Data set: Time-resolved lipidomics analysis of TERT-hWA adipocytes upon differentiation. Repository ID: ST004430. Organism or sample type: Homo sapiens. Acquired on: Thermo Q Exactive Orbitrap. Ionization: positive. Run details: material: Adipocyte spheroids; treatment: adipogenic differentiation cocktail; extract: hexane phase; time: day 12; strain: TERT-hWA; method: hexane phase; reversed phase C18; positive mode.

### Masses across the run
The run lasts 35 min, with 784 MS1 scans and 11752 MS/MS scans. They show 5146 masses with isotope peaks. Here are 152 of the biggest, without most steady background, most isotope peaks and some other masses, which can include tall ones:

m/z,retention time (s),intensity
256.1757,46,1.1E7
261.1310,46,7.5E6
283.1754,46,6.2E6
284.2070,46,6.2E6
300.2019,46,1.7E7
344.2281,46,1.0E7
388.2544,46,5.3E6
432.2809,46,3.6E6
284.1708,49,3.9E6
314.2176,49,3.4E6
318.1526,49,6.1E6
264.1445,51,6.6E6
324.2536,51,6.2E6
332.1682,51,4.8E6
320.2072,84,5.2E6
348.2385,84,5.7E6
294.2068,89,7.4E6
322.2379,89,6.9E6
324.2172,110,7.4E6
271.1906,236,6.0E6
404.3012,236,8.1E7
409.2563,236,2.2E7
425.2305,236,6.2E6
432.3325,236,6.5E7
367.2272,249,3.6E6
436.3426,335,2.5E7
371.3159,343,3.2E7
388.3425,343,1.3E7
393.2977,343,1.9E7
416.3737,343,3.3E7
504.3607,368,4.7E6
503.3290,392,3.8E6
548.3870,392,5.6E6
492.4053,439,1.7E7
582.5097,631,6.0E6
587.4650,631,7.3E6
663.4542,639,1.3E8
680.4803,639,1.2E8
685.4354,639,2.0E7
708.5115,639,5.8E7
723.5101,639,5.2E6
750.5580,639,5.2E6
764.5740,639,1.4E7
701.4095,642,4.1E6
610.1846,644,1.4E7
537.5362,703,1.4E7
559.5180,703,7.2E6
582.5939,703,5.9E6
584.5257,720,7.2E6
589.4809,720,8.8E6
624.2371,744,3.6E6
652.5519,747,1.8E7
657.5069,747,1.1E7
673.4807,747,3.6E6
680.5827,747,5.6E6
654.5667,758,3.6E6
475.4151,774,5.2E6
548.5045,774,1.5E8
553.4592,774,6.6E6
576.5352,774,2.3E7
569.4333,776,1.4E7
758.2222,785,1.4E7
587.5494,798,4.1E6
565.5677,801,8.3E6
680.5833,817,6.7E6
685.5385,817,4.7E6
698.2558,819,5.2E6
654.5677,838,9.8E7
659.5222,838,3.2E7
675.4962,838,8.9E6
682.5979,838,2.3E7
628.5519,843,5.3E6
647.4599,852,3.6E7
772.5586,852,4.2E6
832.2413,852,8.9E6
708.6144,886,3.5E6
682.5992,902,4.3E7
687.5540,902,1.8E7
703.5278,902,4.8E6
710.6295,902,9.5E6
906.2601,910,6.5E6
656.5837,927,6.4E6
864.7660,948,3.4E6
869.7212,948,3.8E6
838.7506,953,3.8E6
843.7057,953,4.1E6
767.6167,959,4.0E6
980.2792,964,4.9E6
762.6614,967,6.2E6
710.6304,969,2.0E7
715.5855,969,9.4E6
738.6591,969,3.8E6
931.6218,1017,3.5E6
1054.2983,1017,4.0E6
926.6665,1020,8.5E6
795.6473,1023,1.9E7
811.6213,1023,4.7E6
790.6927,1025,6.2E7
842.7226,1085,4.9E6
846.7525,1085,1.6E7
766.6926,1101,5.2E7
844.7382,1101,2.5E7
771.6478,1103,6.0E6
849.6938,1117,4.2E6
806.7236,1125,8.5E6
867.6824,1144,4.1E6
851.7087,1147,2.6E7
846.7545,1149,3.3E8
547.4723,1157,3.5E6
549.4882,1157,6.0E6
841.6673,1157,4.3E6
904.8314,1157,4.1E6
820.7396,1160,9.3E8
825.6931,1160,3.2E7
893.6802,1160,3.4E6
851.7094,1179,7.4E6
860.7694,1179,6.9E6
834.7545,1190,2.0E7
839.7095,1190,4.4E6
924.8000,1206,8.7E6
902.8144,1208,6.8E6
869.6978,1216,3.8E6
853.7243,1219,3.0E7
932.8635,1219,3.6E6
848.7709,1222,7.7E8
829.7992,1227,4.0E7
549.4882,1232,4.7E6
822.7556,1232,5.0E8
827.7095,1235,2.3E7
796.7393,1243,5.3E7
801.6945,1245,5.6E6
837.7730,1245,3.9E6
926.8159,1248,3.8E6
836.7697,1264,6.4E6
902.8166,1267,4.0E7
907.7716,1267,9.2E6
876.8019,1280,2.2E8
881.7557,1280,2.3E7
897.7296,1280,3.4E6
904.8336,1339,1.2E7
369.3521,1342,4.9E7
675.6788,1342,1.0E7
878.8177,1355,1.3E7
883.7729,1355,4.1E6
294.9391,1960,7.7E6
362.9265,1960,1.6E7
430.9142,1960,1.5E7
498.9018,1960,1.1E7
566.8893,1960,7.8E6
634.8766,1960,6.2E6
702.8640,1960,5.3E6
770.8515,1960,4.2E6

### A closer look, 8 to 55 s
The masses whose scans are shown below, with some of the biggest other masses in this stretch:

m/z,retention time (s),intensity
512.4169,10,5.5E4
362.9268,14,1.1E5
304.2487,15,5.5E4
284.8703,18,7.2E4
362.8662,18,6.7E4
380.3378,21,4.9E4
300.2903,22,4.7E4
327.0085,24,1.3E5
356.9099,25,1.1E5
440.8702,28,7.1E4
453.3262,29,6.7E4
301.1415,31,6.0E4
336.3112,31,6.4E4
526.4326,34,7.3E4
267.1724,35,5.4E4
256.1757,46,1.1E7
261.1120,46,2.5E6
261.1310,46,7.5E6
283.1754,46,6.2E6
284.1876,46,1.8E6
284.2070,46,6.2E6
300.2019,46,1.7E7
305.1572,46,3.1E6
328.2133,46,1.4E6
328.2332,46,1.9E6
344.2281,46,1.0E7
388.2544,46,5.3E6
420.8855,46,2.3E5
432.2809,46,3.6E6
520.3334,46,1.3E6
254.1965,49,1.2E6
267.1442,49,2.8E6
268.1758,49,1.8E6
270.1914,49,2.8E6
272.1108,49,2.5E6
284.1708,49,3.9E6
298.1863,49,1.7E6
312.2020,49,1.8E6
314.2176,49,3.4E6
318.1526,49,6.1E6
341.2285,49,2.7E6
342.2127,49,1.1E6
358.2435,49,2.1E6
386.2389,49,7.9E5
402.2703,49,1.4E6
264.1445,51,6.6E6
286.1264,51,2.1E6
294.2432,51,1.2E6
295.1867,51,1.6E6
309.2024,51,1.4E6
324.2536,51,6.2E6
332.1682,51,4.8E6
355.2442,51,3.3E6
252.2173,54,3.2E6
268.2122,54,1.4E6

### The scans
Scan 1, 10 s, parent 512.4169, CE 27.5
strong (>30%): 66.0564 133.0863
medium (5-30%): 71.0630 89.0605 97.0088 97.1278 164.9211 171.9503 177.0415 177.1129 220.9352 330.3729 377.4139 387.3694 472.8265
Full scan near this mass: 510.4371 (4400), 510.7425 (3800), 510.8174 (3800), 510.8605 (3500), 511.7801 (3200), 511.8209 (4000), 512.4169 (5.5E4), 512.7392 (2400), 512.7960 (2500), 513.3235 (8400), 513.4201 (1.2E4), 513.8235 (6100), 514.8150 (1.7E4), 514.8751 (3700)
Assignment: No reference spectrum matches. No confident formula. Fragments with one fitting formula: 133.0863 C6H13O3+, 89.0605 C4H9O2+. Possible markers: 133.0863 (polyethylene glycol unit), 89.0605 (polyethylene glycol unit).

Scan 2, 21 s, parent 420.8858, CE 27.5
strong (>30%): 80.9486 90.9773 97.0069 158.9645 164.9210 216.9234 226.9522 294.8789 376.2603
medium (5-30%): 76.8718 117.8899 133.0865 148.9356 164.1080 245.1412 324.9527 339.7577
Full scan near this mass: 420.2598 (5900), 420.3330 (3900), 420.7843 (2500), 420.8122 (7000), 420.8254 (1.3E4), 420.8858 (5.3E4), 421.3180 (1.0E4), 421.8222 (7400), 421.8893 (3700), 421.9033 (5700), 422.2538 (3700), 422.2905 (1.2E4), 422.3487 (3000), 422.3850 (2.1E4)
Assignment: Reads as inorganic or metal-containing ion.

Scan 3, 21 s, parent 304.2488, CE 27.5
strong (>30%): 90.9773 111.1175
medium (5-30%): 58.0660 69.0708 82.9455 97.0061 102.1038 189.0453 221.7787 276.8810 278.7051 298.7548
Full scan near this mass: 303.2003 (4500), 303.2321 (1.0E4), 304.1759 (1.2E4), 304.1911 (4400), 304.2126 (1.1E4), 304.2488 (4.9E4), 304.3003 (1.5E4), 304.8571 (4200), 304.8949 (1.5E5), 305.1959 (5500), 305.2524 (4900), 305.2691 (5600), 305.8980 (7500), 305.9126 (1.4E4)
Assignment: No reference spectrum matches. No confident formula. Fragments with one fitting formula: 111.1175 C8H15+, 69.0708 C5H9+, 58.0660 C3H8N+. The spectrum may be mixed.

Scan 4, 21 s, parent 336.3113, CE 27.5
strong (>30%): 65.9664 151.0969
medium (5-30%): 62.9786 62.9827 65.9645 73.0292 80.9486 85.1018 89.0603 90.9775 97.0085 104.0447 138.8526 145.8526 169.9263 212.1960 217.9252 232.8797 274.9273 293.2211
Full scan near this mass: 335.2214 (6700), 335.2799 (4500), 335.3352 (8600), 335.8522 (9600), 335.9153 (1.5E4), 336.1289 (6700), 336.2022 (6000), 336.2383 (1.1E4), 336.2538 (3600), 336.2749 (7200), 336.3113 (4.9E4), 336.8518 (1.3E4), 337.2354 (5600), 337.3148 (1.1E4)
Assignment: Best ion formula, uncertain: C18H42NO4+. This scan alone may not settle the call. Some main peaks are unassigned, so the spectrum may be mixed. The spectrum may be mixed.

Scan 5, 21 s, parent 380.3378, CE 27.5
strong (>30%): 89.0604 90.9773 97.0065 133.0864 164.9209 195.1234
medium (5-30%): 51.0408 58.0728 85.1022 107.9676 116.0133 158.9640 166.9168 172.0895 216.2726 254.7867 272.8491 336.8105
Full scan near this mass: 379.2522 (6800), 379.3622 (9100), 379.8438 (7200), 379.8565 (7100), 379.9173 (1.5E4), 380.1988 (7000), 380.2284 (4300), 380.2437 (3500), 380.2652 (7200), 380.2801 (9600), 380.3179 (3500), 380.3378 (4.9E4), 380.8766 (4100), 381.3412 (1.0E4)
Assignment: Tentatively 3,6,9,12-Tetraoxatetracosan-1-ol, CCCCCCCCCCCCOCCOCCOCCOCCO or a related isomer (C20H42O5, [M+NH4]+). Some main peaks are unassigned, so the spectrum may be mixed. The spectrum may be mixed.

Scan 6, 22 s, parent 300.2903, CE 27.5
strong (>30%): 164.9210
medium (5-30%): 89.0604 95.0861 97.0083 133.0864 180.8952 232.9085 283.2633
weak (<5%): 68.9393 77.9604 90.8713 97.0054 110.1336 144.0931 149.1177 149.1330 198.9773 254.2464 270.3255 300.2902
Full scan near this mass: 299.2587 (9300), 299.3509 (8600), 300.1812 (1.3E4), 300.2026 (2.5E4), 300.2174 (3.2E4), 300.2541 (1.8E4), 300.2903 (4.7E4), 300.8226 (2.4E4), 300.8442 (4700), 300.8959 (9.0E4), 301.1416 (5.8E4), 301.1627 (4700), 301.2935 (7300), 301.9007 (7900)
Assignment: Best ion formula, uncertain: C18H38NO2+. Some main peaks are unassigned, so the spectrum may be mixed. The spectrum may be mixed.

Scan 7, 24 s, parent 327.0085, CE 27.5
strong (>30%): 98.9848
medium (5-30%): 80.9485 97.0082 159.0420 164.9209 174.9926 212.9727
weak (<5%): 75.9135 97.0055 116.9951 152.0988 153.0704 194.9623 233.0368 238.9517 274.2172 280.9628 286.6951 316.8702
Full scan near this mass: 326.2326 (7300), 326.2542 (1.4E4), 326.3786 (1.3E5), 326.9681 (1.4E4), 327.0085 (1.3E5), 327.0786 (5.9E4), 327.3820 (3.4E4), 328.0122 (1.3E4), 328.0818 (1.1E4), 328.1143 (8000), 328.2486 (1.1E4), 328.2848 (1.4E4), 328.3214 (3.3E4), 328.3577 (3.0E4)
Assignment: Best ion formula, uncertain: C9H19Cl3O4P+. The spectrum may be mixed.

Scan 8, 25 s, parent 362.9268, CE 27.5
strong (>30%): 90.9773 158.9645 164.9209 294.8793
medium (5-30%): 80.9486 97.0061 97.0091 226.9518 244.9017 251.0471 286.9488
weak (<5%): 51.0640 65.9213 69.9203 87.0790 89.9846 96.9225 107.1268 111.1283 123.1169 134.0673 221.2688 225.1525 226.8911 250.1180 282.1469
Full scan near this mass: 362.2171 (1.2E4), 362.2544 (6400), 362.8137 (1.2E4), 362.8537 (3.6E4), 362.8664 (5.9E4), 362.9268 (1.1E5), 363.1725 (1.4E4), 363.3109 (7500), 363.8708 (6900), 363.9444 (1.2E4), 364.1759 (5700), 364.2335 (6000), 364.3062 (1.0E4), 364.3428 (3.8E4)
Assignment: Reads as salt cluster ion. The spectrum may be mixed.

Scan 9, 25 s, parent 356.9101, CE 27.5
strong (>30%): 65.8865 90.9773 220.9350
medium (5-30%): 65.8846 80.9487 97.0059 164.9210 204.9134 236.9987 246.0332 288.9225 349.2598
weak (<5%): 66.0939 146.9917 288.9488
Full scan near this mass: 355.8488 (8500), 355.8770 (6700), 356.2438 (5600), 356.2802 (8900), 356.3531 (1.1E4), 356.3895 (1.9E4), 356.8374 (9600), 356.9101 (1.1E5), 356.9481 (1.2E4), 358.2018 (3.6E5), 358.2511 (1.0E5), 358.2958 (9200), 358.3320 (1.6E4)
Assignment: Reads as inorganic or metal-containing ion.

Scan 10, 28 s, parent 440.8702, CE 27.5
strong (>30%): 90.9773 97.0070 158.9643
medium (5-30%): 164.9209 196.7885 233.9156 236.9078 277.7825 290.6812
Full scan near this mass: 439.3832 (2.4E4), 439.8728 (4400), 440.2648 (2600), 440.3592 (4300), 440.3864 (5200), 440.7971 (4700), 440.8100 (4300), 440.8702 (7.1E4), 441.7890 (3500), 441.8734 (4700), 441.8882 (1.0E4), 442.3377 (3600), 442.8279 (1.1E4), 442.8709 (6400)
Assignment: Reads as inorganic or metal-containing ion.

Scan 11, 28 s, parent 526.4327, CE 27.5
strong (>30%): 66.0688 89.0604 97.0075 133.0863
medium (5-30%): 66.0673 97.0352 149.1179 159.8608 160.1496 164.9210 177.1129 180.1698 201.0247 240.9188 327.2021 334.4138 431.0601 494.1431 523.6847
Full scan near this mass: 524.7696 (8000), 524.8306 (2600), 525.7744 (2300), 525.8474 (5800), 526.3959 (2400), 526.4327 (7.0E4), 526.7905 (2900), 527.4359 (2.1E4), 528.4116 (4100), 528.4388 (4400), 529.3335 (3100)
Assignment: Ion C27H60NO8+, likely [M+NH4]+ of C27H56O8; structure open. This scan alone may not settle the call.
Chance of each structure for C27H56O8 [M+NH4]+: 0.22 CCCCCCCCCCCCCOCCOCCOCCOCCOCCOCCOCCO; 0.06 CC(C)CCCCCCCCCCOCCOCCOCCOCCOCCOCCOCCO; 0.03 CCCCCCCCCCCC(C)OCCOCCOCCOCCOCCOCCOCCO (in silico); 0.69 other
Peak formulas, by exact mass: 149.1179 C7H17O3+; 327.2021 C14H31O8+

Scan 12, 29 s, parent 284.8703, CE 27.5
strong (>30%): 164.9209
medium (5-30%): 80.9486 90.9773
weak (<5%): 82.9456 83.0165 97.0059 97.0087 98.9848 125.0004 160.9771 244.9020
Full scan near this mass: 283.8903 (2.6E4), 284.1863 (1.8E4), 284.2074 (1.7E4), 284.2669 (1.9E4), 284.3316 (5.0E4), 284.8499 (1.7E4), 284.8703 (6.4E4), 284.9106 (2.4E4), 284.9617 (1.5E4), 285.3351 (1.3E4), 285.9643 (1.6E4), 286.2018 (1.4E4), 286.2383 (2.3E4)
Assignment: Reads as inorganic or metal-containing ion. The spectrum may be mixed.

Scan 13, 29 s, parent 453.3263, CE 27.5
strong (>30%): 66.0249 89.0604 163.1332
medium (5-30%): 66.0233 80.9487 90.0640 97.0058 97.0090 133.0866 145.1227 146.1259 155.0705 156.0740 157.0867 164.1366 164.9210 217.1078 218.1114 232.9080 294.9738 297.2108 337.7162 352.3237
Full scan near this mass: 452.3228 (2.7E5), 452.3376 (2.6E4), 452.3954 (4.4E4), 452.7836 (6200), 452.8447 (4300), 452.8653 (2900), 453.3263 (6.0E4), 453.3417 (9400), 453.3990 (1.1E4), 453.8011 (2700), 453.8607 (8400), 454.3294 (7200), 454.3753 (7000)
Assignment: Ion formula C22H46NO8+; adduct and structure open. The selected precursor is its M+1 isotope peak.

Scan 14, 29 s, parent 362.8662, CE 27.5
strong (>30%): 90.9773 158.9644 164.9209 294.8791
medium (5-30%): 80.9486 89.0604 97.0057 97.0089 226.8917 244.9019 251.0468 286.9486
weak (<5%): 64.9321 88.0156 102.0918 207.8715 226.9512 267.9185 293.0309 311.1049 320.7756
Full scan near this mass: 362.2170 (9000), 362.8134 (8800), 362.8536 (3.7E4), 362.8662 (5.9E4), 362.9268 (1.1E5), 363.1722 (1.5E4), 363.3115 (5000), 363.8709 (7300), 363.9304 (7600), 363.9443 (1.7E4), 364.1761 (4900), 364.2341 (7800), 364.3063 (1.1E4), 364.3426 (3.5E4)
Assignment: Reads as inorganic or metal-containing ion. The spectrum may be mixed.

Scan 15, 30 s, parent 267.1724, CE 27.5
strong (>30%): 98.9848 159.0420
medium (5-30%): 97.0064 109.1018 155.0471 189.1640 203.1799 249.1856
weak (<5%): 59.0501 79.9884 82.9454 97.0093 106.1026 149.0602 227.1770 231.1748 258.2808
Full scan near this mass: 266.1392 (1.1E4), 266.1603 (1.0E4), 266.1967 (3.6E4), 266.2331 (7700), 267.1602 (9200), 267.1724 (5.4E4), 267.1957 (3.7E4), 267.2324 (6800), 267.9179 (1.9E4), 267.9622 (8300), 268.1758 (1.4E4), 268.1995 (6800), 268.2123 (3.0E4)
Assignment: [M+H]+ of C12H27O4P; best candidate, uncertain: Tributyl phosphate, CCCCOP(=O)(OCCCC)OCCCC. Likely class: Organic phosphoric acids and derivatives. This scan alone may not settle the call. The spectrum may be mixed.
Chance of each structure for C12H27O4P [M+H]+: 0.55 Tributyl phosphate, CCCCOP(=O)(OCCCC)OCCCC; 0.05 Triisobutyl phosphate, CC(C)COP(=O)(OCC(C)C)OCC(C)C; 0.40 other
Peak formulas, by exact mass: 98.9848 H4O4P+; 109.1018 C8H13+; 155.0471 C4H12O4P+

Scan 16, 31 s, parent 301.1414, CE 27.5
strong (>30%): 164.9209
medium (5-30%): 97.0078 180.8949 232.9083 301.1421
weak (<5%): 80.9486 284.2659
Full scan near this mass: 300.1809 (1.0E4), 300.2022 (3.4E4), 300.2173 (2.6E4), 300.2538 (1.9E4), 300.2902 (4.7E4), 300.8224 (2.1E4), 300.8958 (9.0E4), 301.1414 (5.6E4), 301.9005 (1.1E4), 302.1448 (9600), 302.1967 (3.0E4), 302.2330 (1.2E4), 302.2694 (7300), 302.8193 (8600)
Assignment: Ion formula C16H22NaO4+; adduct and structure open. Another ion of the same compound would help confirm this. Some main peaks are unassigned, so the spectrum may be mixed. The spectrum may be mixed.

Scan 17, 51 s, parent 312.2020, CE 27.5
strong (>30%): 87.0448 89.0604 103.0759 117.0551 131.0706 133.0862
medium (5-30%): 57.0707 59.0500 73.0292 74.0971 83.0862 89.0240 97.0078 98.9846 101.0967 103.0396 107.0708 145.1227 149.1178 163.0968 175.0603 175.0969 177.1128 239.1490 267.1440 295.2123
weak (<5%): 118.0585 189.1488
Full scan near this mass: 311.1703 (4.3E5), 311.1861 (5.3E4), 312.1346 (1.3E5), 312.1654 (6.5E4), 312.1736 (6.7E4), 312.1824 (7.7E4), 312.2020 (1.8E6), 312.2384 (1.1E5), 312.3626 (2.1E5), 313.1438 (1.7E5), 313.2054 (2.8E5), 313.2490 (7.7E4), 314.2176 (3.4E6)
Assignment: Ion C13H30NO7+, likely [M+NH4]+ of C13H26O7; structure open.
Peak formulas, by exact mass: 57.0707 C4H9+; 59.0500 C3H7O+; 73.0292 C3H5O2+; 83.0862 C6H11+; 87.0448 C4H7O2+; 89.0240 C3H5O3+; 89.0604 C4H9O2+; 101.0967 C6H13O+; 103.0396 C4H7O3+; 103.0759 C5H11O2+; 107.0708 C4H11O3+; 117.0551 C5H9O3+; 131.0706 C6H11O3+; 133.0862 C6H13O3+; 145.1227 C8H17O2+; 149.1178 C7H17O3+; 163.0968 C7H15O4+; 177.1128 C8H17O4+; 189.1488 C10H21O3+

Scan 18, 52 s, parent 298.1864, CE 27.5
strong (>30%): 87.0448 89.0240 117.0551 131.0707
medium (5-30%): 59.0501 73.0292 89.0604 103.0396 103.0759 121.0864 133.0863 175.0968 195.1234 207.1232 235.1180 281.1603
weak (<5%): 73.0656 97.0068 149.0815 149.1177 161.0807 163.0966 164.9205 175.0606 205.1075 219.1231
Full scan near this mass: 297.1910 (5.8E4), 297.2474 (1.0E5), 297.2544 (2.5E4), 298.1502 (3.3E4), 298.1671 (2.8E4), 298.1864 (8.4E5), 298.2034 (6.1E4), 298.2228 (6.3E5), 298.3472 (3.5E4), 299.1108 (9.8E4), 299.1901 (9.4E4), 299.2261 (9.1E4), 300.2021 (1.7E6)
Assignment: Ion C12H28NO7+, likely [M+NH4]+ of C12H24O7; structure open.
Peak formulas, by exact mass: 59.0501 C3H7O+; 73.0292 C3H5O2+; 87.0448 C4H7O2+; 89.0240 C3H5O3+; 89.0604 C4H9O2+; 103.0396 C4H7O3+; 103.0759 C5H11O2+; 117.0551 C5H9O3+; 121.0864 C5H13O3+; 131.0707 C6H11O3+; 133.0863 C6H13O3+; 149.1177 C7H17O3+; 195.1234 C8H19O5+; 207.1232 C9H19O5+ loss of C3H9NO2; 235.1180 C10H19O6+; 281.1603 C12H25O7+ loss of NH3

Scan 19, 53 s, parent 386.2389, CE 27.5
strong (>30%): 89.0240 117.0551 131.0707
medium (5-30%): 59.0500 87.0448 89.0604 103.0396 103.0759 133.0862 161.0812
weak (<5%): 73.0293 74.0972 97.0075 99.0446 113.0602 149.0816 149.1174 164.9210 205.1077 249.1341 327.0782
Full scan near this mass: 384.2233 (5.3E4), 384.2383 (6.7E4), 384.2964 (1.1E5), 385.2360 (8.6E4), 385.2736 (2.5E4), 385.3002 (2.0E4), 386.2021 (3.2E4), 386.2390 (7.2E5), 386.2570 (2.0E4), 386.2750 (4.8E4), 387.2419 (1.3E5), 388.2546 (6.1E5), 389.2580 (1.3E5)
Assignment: Ion C16H36NO9+, likely [M+NH4]+ of C16H32O9; structure open.
Chance of each structure for C16H32O9 [M+NH4]+: 0.07 CCOC(=O)COCCOCCOCCOCCOCCOCCO; 0.05 COCCOCCOCCOCCOCCOCCOCCC(=O)O; 0.03 CCOC(=O)OCCOCCOCCOCCOCCOCCOC; 0.85 other
Peak formulas, by exact mass: 59.0500 C3H7O+; 73.0293 C3H5O2+; 87.0448 C4H7O2+; 89.0240 C3H5O3+; 89.0604 C4H9O2+; 103.0396 C4H7O3+; 103.0759 C5H11O2+; 117.0551 C5H9O3+; 131.0707 C6H11O3+; 133.0862 C6H13O3+; 161.0812 C7H13O4+; 205.1077 C9H17O5+

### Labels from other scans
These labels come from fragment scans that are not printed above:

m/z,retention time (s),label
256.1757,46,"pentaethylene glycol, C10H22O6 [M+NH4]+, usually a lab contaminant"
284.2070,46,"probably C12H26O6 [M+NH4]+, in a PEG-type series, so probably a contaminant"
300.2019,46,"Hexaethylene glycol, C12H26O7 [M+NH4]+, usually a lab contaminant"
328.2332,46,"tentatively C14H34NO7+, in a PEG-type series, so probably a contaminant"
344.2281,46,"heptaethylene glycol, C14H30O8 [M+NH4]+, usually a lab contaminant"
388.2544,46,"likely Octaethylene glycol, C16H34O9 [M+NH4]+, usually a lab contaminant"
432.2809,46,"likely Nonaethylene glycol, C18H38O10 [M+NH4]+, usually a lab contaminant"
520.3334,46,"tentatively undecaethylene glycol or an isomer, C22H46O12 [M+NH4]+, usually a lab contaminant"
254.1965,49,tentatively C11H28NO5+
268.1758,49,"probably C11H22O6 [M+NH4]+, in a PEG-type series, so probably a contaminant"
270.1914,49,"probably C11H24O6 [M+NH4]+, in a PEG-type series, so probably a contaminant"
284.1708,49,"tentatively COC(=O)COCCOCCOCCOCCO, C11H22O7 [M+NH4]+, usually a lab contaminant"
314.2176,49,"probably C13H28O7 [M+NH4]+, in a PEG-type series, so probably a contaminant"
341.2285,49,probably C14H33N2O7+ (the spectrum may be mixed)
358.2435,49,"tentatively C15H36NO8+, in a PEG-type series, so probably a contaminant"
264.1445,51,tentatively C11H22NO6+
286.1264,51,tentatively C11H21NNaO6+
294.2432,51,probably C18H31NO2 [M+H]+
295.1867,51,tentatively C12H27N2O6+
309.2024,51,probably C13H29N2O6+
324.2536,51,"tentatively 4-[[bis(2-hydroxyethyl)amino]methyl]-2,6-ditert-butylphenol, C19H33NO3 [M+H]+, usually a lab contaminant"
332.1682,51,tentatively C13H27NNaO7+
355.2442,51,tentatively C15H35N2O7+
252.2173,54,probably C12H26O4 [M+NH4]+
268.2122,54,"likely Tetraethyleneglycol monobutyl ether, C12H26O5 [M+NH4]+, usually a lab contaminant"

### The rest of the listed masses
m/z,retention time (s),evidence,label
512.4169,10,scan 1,unassigned
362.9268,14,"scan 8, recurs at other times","probably a salt cluster ion (perhaps background, or a peak's tail)"
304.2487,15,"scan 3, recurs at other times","unassigned (perhaps background, or a peak's tail)"
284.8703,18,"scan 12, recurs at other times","probably an inorganic or metal-containing ion (perhaps background, or a peak's tail)"
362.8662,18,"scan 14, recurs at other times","probably an inorganic or metal-containing ion (perhaps background, or a peak's tail)"
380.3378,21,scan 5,"tentatively 3,6,9,12-Tetraoxatetracosan-1-ol or an isomer, C20H42O5 [M+NH4]+ (the spectrum may be mixed), usually a lab contaminant"
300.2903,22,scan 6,tentatively C18H38NO2+ (the spectrum may be mixed)
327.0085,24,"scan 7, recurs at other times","tentatively C9H19Cl3O4P+ (the spectrum may be mixed) (perhaps background, or a peak's tail)"
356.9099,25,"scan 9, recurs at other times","probably an inorganic or metal-containing ion (perhaps background, or a peak's tail)"
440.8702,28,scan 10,probably an inorganic or metal-containing ion
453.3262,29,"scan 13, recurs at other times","perhaps an isotope peak of C22H46NO8+ (perhaps background, or a peak's tail)"
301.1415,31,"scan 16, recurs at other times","probably C16H22NaO4+ (the spectrum may be mixed) (perhaps background, or a peak's tail)"
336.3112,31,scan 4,tentatively C18H42NO4+ (the spectrum may be mixed)
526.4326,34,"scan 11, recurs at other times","probably C27H56O8 [M+NH4]+ (perhaps background, or a peak's tail)"
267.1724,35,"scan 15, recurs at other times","tentatively Tributyl phosphate, C12H27O4P [M+H]+ (the spectrum may be mixed), usually a lab contaminant (perhaps background, or a peak's tail)"
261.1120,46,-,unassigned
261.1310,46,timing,"probably [M+Na]+ of the molecule that gives 256.1757 (pentaethylene glycol), usually a lab contaminant"
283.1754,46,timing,"probably [M+H]+ of the molecule that gives 300.2019 (Hexaethylene glycol), usually a lab contaminant"
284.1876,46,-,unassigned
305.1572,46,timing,"probably [M+Na]+ of the molecule that gives 300.2019 (Hexaethylene glycol), usually a lab contaminant"
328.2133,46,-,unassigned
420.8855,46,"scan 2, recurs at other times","probably an inorganic or metal-containing ion (perhaps background, or a peak's tail)"
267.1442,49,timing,"probably [M+H]+ of the molecule that gives 284.1708 (tentatively COC(=O)COCCOCCOCCOCCO), usually a lab contaminant"
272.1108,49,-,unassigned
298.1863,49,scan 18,"probably C12H24O7 [M+NH4]+, in a PEG-type series, so probably a contaminant"
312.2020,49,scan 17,"probably C13H26O7 [M+NH4]+, in a PEG-type series, so probably a contaminant"
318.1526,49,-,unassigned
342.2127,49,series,"likely an ethoxylated polymer, one of a series with steps of C2H4O"
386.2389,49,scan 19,"probably C16H32O9 [M+NH4]+, in a PEG-type series, so probably a contaminant"
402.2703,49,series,"likely an ethoxylated polymer, one of a series with steps of C2H4O"

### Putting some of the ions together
- At 46 s, 3 masses probably come from one molecule, Hexaethylene glycol (C12H26O7), usually a lab contaminant: 300.2019 [M+NH4]+, 283.1754 [M+H]+ and 305.1572 [M+Na]+.
- At 46 s, 2 masses probably come from one molecule, pentaethylene glycol (C10H22O6), usually a lab contaminant: 256.1757 [M+NH4]+ and 261.1310 [M+Na]+.
- At 49 s, 2 masses probably come from one molecule, tentatively COC(=O)COCCOCCOCCOCCO (C11H22O7), usually a lab contaminant: 284.1708 [M+NH4]+ and 267.1442 [M+H]+.